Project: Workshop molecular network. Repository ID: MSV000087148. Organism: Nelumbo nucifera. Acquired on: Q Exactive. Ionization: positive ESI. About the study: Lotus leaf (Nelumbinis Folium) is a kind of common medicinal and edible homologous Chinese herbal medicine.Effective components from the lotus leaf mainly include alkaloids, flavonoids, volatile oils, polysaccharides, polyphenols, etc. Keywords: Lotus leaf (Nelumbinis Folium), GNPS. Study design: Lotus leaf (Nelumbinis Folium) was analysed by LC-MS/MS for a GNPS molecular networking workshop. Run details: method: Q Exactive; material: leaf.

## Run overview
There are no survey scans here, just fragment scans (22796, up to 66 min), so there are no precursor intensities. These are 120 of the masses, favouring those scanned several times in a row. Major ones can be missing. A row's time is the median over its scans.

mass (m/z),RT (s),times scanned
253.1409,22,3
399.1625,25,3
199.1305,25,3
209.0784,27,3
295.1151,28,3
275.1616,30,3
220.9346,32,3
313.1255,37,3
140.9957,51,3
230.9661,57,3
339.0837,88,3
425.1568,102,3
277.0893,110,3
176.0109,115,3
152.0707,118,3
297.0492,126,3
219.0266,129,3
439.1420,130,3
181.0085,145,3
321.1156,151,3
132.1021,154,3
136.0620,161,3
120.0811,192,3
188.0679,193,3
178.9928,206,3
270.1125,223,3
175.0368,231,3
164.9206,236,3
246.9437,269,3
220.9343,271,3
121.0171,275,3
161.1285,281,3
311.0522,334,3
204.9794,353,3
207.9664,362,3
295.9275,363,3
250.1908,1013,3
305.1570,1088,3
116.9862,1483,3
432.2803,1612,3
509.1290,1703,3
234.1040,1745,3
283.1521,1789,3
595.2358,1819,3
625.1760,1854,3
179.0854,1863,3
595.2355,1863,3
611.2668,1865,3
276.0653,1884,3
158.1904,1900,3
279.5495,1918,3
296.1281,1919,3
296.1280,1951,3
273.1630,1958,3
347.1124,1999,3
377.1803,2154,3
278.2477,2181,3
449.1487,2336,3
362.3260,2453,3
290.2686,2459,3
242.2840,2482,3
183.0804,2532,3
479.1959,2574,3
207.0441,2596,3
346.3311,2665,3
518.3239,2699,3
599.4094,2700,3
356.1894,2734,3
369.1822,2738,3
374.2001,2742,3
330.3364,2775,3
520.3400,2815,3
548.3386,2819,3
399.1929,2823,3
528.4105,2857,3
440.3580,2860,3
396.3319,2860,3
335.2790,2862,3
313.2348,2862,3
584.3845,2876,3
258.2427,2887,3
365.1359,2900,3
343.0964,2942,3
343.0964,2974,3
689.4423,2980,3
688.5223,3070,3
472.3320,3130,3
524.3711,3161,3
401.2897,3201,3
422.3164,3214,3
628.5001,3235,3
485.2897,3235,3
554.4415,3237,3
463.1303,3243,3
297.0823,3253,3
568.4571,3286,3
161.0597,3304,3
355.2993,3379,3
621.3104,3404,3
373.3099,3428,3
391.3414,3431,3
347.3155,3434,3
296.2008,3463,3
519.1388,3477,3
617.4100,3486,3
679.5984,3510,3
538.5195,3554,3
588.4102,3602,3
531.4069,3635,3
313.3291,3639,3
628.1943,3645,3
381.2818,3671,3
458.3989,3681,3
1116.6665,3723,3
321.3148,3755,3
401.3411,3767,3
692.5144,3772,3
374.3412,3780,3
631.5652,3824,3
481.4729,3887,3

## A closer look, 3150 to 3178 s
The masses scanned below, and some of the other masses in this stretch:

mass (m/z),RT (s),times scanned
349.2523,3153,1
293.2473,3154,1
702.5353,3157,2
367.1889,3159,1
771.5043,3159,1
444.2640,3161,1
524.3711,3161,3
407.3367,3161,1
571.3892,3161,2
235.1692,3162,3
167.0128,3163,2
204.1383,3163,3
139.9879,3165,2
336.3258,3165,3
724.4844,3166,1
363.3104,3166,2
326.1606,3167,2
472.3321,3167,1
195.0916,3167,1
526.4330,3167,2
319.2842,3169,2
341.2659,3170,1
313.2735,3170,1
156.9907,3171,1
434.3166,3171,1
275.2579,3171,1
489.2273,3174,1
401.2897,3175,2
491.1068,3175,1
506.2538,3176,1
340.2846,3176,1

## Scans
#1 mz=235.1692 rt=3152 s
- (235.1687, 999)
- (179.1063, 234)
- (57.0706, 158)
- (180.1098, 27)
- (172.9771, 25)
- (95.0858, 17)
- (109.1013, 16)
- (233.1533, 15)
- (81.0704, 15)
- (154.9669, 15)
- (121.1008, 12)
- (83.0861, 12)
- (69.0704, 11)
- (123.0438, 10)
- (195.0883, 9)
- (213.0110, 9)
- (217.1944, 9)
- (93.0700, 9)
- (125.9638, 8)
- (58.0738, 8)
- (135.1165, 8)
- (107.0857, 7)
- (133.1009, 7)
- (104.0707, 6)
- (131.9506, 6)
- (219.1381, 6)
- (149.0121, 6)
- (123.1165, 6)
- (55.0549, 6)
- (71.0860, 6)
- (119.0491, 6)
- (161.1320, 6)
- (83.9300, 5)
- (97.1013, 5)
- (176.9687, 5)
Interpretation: Tentatively 3,5-Ditert-butyl-4-hydroxybenzaldehyde, CC(C)(C)c1cc(C=O)cc(C(C)(C)C)c1O or a related isomer (C15H22O2, [M+H]+). (p = 0.55).
Ranked candidates for C15H22O2 [M+H]+:
3,5-Ditert-butyl-4-hydroxybenzaldehyde, CC(C)(C)c1cc(C=O)cc(C(C)(C)C)c1O (42%)
3,5-Di-tert-butylsalicylaldehyde, CC(C)(C)c1cc(C=O)c(O)c(C(C)(C)C)c1 (6%)
not listed (52%)
Peaks:
57.0706: C4H9+
69.0704: C5H9+
81.0704: C6H9+
83.0861: C6H11+
95.0858: C7H11+
109.1013: C8H13+
121.1008: C9H13+
123.0438: C7H7O2+
179.1063: C11H15O2+ (loss of C4H8)
235.1687: C15H23O2+ (precursor)

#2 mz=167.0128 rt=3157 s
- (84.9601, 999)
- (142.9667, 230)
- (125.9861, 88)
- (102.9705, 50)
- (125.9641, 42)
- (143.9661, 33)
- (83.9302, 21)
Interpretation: Likely inorganic or metal-containing ion. (p = 0.80)

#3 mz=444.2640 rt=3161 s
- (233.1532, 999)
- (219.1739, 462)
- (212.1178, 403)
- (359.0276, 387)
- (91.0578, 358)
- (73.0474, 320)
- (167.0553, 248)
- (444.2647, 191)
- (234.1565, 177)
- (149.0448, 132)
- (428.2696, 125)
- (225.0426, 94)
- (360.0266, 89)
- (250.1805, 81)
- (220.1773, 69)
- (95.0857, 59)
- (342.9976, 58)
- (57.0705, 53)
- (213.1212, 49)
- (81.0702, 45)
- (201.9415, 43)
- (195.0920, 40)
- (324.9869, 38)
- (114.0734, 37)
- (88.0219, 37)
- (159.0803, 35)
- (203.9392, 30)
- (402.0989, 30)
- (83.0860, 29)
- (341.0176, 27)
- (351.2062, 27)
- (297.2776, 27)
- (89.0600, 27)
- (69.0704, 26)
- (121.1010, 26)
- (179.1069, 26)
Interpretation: Low-mass fragments fit 149.0448 C5H9O5+, 95.0857 C7H11+. No formula scored well. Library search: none.

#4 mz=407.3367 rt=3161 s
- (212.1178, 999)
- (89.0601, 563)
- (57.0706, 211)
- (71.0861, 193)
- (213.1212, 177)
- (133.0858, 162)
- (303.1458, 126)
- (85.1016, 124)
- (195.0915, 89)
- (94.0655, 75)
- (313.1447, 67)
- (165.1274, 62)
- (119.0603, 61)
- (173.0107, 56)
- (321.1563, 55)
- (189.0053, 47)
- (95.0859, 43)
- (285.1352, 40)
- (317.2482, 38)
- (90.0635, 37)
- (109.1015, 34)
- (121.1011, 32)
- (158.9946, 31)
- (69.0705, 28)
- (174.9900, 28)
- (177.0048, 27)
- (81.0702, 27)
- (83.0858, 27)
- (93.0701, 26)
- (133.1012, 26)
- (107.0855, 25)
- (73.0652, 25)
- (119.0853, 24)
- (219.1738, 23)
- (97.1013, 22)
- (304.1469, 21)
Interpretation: The ion is C22H47O6+.

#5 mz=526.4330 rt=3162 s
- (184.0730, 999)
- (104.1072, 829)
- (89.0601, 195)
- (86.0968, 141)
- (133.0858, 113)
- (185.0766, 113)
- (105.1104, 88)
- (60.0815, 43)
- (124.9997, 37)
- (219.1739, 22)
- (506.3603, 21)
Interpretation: Low-mass fragments fit 133.0858 C6H13O3+, 104.1072 C5H14NO+, 89.0601 C4H9O2+, 86.0968 C5H12N+. No formula scored well. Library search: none.

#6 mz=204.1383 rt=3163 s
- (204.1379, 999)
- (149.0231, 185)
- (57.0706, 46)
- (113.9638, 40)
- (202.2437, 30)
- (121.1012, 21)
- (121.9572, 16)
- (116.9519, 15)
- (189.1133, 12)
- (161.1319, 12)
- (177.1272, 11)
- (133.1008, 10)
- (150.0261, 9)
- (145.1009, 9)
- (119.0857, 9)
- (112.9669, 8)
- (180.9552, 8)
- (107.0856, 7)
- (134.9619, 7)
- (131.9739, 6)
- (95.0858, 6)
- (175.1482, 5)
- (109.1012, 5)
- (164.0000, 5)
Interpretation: Tentative composition C13H18NO+.

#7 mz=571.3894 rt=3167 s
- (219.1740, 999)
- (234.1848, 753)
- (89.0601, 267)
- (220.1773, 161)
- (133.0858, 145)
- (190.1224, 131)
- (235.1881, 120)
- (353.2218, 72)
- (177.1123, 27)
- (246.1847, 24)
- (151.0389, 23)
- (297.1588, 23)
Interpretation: Low-mass fragments fit 133.0858 C6H13O3+, 89.0601 C4H9O2+. No formula scored well. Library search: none.

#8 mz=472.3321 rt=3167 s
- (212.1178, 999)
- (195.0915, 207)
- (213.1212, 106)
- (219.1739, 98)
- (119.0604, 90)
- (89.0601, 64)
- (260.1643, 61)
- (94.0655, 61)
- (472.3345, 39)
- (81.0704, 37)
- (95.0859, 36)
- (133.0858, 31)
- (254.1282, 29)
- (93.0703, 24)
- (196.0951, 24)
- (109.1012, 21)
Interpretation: Tentative composition C31H42N3O+. (p = 0.65).
Peaks:
94.0655: C6H8N+
119.0604: C7H7N2+
195.0915: C13H11N2+
212.1178: C13H14N3+
219.1739: C15H23O+
472.3345: C31H42N3O+ (precursor)

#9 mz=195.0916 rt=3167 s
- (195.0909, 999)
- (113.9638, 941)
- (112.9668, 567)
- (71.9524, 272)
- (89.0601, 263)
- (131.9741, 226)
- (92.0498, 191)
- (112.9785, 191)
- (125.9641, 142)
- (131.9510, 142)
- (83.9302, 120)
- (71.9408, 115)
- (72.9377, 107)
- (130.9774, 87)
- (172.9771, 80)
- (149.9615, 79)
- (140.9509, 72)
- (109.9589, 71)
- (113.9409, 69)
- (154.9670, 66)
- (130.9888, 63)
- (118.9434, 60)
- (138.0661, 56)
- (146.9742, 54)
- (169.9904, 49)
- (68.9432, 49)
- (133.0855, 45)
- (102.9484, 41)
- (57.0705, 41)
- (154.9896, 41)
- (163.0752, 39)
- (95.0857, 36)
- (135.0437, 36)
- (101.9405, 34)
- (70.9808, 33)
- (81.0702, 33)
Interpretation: Likely inorganic or metal-containing ion. (p = 0.80)

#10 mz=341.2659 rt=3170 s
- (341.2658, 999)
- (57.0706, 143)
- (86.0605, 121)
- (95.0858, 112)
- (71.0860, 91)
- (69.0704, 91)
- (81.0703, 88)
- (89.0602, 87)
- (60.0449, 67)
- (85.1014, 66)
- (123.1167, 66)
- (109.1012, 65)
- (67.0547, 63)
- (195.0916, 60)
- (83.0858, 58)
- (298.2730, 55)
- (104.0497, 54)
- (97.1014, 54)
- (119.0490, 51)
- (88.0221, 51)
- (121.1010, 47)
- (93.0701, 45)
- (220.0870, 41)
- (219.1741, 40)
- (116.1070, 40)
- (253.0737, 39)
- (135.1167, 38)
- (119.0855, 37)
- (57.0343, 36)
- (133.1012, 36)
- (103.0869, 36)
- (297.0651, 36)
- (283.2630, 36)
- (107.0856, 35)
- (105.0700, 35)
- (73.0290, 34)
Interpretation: [M+Na]+ of C18H38O4; probably Triethylene Glycol Monododecyl Ether, CCCCCCCCCCCCOCCOCCOCCO or a near isomer. This ion alone may not settle the call. (p = 0.71).
Peaks:
57.0343: C3H5O+
57.0706: C4H9+
67.0547: C5H7+
69.0704: C5H9+
71.0860: C5H11+
73.0290: C3H5O2+
81.0703: C6H9+
83.0858: C6H11+
85.1014: C6H13+
93.0701: C7H9+
95.0858: C7H11+
97.1014: C7H13+
105.0700: C8H9+
107.0856: C8H11+
109.1012: C8H13+
119.0855: C9H11+
121.1010: C9H13+
123.1167: C9H15+
133.1012: C10H13+
135.1167: C10H15+
283.2630: C18H35O2+
341.2658: C18H38NaO4+ (precursor)

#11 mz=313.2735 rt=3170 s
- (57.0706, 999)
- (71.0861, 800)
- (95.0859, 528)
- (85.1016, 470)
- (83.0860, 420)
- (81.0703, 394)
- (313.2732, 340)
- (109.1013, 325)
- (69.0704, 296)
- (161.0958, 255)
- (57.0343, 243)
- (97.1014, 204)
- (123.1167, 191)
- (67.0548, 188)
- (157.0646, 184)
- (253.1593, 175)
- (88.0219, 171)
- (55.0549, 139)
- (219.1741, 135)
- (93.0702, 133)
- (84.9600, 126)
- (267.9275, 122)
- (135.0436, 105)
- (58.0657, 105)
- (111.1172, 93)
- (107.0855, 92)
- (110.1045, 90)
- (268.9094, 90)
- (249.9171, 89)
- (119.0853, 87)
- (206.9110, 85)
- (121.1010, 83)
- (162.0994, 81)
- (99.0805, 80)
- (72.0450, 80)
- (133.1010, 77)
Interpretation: Likely the lipid MG 16:0 (C19H38O4, [M+H-H2O]+). (p = 0.87).
Peaks:
55.0549: C4H7+
57.0343: C3H5O+
57.0706: C4H9+
67.0548: C5H7+
69.0704: C5H9+
71.0861: C5H11+
81.0703: C6H9+
83.0860: C6H11+
85.1016: C6H13+
93.0702: C7H9+
95.0859: C7H11+
97.1014: C7H13+
99.0805: C6H11O+
107.0855: C8H11+
109.1013: C8H13+
111.1172: C8H15+
119.0853: C9H11+
121.1010: C9H13+
123.1167: C9H15+
133.1010: C10H13+
313.2732: C19H37O3+ (precursor)

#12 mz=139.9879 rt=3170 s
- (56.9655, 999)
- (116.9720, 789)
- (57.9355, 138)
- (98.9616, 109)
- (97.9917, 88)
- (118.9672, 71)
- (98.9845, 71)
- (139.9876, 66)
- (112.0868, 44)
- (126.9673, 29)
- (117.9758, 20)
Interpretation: Likely inorganic or metal-containing ion. (p = 0.80)

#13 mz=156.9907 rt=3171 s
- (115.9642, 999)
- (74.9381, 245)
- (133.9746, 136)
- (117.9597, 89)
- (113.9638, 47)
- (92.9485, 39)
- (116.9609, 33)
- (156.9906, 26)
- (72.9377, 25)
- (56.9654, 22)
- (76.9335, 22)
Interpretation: Likely inorganic or metal-containing ion. (p = 0.80)

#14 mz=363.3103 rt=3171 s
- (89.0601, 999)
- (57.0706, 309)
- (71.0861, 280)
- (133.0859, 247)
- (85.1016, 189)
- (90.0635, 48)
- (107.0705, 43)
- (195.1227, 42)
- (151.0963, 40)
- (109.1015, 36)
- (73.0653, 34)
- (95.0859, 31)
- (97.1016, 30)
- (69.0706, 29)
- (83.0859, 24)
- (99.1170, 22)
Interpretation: [M+H]+ of C20H42O5; probably 3,6,9,12-Tetraoxatetracosan-1-ol, CCCCCCCCCCCCOCCOCCOCCOCCO or a near isomer. (p = 0.84). Likely class: Organooxygen compounds.
Peaks:
57.0706: C4H9+
71.0861: C5H11+
85.1016: C6H13+
107.0705: C4H11O3+
195.1227: C8H19O5+

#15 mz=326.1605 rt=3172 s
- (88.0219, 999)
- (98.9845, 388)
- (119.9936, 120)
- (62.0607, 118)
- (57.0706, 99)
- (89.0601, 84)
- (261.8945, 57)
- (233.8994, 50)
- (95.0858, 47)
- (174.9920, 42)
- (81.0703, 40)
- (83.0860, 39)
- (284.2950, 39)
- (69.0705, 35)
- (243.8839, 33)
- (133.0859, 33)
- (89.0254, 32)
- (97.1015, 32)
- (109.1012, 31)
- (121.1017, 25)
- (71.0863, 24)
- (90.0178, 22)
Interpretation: Tentatively CN(C)C(=S)Sc1cc(C(C)(C)C)c(O)c(C(C)(C)C)c1 or a related isomer (C17H27NOS2, [M+H]+). (p = 0.51).
Ranked candidates for C17H27NOS2 [M+H]+:
CN(C)C(=S)Sc1cc(C(C)(C)C)c(O)c(C(C)(C)C)c1 (28%)
not listed (72%)
Peaks:
57.0706: C4H9+
62.0607: C2H8NO+
81.0703: C6H9+
88.0219: C3H6NS+
95.0858: C7H11+
119.9936: C3H6NS2+

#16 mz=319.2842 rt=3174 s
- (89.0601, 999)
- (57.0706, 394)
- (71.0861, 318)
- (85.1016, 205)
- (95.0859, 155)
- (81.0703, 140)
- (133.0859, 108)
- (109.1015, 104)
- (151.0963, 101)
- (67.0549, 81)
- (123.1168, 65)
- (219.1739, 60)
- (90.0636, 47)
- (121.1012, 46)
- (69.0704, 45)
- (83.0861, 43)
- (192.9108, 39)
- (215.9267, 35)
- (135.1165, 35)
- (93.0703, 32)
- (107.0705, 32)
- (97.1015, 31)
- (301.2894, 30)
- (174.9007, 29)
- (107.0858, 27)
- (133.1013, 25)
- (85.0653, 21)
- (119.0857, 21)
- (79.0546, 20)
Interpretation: C18H39O4+; most likely C18H38O4 as [M+H]+. No structure assigned. (p = 0.94). Likely class: Organooxygen compounds.
Peaks:
57.0706: C4H9+
67.0549: C5H7+
69.0704: C5H9+
71.0861: C5H11+
81.0703: C6H9+
83.0861: C6H11+
85.1016: C6H13+
95.0859: C7H11+
109.1015: C8H13+
121.1012: C9H13+
123.1168: C9H15+
151.0963: C6H15O4+

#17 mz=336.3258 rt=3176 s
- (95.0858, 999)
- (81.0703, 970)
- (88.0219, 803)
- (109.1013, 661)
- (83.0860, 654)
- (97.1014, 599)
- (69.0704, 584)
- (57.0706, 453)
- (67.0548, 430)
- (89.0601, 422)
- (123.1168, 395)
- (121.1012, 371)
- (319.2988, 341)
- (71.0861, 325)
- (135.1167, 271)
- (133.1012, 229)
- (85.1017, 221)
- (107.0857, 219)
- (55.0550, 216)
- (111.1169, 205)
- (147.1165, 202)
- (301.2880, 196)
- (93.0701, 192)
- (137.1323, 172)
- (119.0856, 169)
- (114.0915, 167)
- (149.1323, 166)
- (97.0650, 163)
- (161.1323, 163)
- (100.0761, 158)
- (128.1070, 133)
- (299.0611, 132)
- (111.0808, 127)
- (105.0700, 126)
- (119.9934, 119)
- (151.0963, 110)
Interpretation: A weak lead: FA 22:2 amide, C22H41NO, [M+H]+. (p = 0.90).
Peaks:
55.0550: C4H7+
57.0706: C4H9+
67.0548: C5H7+
69.0704: C5H9+
71.0861: C5H11+
81.0703: C6H9+
83.0860: C6H11+
85.1017: C6H13+
93.0701: C7H9+
95.0858: C7H11+
97.0650: C6H9O+
97.1014: C7H13+
100.0761: C5H10NO+
105.0700: C8H9+
107.0857: C8H11+
109.1013: C8H13+
111.0808: C7H11O+
111.1169: C8H15+
114.0915: C6H12NO+
119.0856: C9H11+
121.1012: C9H13+
123.1168: C9H15+
128.1070: C7H14NO+
133.1012: C10H13+
135.1167: C10H15+
137.1323: C10H17+
147.1165: C11H15+
149.1323: C11H17+
161.1323: C12H17+

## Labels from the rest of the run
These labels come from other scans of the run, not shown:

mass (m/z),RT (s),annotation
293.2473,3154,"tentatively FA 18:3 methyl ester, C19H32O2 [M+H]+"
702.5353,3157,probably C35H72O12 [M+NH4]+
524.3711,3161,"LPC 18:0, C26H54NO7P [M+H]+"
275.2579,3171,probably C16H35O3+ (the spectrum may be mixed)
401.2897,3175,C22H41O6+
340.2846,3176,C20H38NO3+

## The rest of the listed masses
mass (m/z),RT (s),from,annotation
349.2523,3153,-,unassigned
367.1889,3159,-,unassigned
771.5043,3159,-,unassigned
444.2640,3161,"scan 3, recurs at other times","unassigned (perhaps background, or a peak's tail)"
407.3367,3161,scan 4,probably C22H47O6+
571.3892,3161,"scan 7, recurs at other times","unassigned (perhaps background, or a peak's tail)"
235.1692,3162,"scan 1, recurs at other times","tentatively 3,5-Ditert-butyl-4-hydroxybenzaldehyde or an isomer, C15H22O2 [M+H]+, usually a lab contaminant (perhaps background, or a peak's tail)"
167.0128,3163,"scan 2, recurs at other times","probably an inorganic or metal-containing ion (perhaps background, or a peak's tail)"
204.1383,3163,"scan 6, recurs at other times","tentatively C13H18NO+ (perhaps background, or a peak's tail)"
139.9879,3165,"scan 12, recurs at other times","probably an inorganic or metal-containing ion (perhaps background, or a peak's tail)"
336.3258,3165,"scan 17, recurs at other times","tentatively FA 22:2 amide, C22H41NO [M+H]+, usually a lab contaminant (perhaps background, or a peak's tail)"
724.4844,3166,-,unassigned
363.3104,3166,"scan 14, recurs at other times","likely 3,6,9,12-Tetraoxatetracosan-1-ol or an isomer, C20H42O5 [M+H]+, usually a lab contaminant (perhaps background, or a peak's tail)"
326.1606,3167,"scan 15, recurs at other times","tentatively CN(C)C(=S)Sc1cc(C(C)(C)C)c(O)c(C(C)(C)C)c1 or an isomer, C17H27NOS2 [M+H]+ (perhaps background, or a peak's tail)"
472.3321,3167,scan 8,tentatively C31H42N3O+
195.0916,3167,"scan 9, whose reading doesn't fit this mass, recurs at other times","unassigned (perhaps background, or a peak's tail)"
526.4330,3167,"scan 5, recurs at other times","unassigned (perhaps background, or a peak's tail)"
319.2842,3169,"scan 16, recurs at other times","probably C18H38O4 [M+H]+ (perhaps background, or a peak's tail)"
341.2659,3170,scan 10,"likely Triethylene Glycol Monododecyl Ether or an isomer, C18H38O4 [M+Na]+, usually a lab contaminant"
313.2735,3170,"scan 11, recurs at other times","likely MG 16:0, C19H38O4 [M+H-H2O]+ (perhaps background, or a peak's tail)"
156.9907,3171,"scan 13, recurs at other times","probably an inorganic or metal-containing ion (perhaps background, or a peak's tail)"
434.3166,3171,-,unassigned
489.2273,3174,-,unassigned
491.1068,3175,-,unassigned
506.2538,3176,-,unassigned